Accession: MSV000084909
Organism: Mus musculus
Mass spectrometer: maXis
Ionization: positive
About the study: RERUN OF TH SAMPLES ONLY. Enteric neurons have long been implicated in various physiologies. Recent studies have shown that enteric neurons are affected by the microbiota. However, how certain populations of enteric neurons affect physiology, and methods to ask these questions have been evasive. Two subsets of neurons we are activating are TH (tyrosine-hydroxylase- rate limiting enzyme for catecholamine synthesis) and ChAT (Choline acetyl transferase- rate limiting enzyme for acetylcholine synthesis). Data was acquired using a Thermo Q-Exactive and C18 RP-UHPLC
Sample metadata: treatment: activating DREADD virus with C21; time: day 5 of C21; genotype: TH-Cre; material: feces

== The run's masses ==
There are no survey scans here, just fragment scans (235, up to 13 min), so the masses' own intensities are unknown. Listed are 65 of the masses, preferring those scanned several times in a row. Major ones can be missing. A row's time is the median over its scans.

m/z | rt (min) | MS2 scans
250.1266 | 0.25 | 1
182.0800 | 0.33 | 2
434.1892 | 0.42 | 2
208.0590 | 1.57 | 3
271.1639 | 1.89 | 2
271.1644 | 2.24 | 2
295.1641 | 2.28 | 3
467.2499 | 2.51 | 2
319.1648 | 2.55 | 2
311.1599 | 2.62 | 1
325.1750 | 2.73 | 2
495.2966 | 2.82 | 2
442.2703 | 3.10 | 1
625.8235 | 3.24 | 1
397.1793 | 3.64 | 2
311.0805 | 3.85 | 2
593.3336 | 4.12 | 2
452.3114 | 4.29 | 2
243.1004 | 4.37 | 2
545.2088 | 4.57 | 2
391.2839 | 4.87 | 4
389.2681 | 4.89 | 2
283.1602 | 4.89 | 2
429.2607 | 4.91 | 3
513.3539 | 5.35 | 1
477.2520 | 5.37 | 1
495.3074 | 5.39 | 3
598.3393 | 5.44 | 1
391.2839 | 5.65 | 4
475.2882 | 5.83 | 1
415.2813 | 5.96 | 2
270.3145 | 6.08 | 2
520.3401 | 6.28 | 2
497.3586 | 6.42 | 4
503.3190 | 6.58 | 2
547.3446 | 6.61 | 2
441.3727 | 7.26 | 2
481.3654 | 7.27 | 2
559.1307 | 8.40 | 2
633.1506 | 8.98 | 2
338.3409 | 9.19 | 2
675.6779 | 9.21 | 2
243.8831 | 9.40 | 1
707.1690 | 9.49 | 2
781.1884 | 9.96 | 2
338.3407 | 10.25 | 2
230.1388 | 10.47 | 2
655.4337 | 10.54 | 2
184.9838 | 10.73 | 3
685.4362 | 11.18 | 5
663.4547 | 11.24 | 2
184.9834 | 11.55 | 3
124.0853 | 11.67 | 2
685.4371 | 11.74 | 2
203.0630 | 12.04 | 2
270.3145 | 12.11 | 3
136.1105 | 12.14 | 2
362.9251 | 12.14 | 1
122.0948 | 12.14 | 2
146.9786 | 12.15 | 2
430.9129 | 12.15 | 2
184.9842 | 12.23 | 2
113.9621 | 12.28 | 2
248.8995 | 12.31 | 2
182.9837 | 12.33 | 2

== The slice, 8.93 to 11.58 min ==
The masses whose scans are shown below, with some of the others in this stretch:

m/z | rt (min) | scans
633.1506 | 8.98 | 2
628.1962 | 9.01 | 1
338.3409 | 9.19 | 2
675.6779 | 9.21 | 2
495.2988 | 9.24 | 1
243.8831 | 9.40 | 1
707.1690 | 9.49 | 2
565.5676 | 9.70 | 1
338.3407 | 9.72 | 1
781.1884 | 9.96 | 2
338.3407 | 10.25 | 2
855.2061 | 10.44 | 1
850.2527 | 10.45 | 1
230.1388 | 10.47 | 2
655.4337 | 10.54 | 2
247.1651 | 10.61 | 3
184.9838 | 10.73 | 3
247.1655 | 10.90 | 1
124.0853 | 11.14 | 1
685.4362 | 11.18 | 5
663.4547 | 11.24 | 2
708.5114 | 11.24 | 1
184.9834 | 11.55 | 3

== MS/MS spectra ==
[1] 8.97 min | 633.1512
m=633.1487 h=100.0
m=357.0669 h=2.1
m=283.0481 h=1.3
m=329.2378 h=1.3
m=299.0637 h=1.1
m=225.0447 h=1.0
Reads as siloxane background ion. This scan alone may not settle the call.

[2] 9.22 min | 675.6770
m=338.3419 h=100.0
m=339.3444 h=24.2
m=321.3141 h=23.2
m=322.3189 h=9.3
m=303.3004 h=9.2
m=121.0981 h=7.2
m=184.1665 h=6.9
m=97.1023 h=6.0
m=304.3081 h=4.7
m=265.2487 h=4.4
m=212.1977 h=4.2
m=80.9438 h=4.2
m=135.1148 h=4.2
The ion is C44H87N2O2+.

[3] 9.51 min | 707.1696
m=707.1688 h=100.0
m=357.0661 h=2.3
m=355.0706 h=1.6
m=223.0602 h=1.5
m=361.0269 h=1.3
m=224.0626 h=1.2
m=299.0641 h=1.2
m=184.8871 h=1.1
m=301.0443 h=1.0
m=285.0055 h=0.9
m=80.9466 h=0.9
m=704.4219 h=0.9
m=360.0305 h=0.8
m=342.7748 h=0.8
Reads as siloxane background ion. This scan alone may not settle the call.

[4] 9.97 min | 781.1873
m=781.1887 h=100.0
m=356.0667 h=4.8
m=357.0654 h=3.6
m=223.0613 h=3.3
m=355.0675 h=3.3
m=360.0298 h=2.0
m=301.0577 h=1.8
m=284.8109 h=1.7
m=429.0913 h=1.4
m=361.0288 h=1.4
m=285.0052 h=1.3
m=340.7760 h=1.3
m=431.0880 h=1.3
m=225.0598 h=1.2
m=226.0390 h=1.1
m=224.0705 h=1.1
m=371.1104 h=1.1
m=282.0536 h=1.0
Reads as siloxane background ion. This scan alone may not settle the call.

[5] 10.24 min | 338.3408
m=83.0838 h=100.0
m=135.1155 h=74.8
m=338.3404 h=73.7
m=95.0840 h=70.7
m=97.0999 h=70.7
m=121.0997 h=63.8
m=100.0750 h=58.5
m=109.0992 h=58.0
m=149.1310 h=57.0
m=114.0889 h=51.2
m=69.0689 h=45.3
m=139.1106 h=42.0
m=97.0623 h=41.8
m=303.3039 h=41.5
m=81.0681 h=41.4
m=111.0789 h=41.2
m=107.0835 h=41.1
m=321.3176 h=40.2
C22H44NO+; most likely C22H43NO as [M+H]+. No structure assigned. Class: Fatty Acyls.
Annotated peaks:
338.3404 = precursor
303.3039 = C22H39+ loss of H2O + NH3
149.1310 = C11H17+
139.1106 = C9H15O+
135.1155 = C10H15+
121.0997 = C9H13+
114.0889 = C6H12NO+
111.0789 = C7H11O+
109.0992 = C8H13+
107.0835 = C8H11+
100.0750 = C5H10NO+
97.0999 = C7H13+
95.0840 = C7H11+
83.0838 = C6H11+
81.0681 = C6H9+
69.0689 = C5H9+

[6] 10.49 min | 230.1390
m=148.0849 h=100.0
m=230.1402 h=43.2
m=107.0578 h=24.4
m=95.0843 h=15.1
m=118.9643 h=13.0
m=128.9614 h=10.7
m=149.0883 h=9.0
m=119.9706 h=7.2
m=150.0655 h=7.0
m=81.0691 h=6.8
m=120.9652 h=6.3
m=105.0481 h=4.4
Best ion formula, uncertain: C12H16N5+.
Annotated peaks:
230.1402 = precursor
148.0849 = C8H10N3+ loss of C4H6N2
95.0843 = C7H11+
81.0691 = C6H9+

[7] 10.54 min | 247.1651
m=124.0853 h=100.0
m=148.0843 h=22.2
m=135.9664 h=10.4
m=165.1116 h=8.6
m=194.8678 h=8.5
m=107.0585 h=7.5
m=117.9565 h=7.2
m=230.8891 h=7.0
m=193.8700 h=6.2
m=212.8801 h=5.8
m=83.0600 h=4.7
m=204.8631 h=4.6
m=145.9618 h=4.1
The ion at 124.0853 would be the monomer if this is a proton-bound dimer. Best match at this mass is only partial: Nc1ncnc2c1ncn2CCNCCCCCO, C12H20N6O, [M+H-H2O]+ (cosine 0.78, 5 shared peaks).

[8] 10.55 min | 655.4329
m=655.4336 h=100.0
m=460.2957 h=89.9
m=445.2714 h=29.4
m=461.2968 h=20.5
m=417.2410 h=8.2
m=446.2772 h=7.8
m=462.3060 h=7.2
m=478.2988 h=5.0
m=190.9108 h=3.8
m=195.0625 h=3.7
Candidate ion formulas, none certain: C43H59O5+, score 0.19; C36H64O8P+, score 0.13.

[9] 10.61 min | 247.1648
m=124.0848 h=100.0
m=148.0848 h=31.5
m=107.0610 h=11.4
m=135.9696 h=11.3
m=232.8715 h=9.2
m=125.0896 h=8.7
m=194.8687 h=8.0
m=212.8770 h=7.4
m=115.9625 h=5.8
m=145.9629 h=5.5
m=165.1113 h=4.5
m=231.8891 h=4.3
The ion at 124.0848 would be the monomer if this is a proton-bound dimer. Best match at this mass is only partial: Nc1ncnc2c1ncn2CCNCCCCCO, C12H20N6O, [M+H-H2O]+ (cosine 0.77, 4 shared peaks).

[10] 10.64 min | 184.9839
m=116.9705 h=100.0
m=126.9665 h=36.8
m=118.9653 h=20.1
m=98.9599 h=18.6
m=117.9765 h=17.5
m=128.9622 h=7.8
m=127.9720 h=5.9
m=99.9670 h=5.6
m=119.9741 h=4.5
Reads as inorganic or metal-containing ion.

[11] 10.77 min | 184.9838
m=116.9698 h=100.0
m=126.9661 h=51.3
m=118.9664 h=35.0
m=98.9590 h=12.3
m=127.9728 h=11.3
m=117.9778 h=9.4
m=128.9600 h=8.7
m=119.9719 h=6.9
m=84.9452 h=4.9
Reads as inorganic or metal-containing ion.

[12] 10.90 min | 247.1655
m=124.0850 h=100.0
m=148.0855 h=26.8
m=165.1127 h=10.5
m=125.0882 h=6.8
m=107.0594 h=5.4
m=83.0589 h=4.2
Best ion formula, uncertain: C12H19N6+.
Annotated peaks:
165.1127 = C8H13N4+ loss of C4H6N2
148.0855 = C8H10N3+ loss of C4H9N3
124.0850 = C6H10N3+
107.0594 = C6H7N2+
83.0589 = C4H7N2+

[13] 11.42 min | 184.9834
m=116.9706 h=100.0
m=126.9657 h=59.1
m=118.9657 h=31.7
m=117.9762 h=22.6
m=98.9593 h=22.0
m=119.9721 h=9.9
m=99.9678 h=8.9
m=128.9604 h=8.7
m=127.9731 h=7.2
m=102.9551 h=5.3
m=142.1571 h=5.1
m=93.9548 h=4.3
Reads as inorganic or metal-containing ion.

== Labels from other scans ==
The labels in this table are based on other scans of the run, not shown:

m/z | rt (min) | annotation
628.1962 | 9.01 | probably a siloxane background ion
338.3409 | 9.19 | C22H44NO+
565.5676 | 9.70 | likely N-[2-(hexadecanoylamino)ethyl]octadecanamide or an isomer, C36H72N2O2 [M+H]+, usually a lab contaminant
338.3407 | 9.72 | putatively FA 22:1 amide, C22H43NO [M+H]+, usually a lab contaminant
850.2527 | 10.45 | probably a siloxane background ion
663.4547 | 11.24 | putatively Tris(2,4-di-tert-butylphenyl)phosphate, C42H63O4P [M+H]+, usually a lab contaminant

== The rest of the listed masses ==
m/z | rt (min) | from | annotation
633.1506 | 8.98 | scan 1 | probably a siloxane background ion
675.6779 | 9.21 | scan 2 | probably C44H87N2O2+
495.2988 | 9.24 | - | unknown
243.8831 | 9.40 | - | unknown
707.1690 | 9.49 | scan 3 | probably a siloxane background ion
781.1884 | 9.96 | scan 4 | probably a siloxane background ion
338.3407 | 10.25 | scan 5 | probably C22H43NO [M+H]+
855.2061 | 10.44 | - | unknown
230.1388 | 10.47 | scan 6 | tentatively C12H16N5+
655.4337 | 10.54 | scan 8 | unknown
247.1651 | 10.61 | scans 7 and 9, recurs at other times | unknown (perhaps background, or a peak's tail)
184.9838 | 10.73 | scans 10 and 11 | probably an inorganic or metal-containing ion
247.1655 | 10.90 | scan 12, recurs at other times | tentatively C12H19N6+ (perhaps background, or a peak's tail)
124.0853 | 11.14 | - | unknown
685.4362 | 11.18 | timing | probably [M+Na]+ of the molecule that gives 663.4547 (putatively Tris(2,4-di-tert-butylphenyl)phosphate), usually a lab contaminant
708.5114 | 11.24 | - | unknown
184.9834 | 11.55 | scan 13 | probably an inorganic or metal-containing ion

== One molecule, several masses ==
- At 11.24 min, 2 masses probably come from one molecule, putatively Tris(2,4-di-tert-butylphenyl)phosphate (C42H63O4P), usually a lab contaminant: 663.4547 [M+H]+ and 685.4362 [M+Na]+.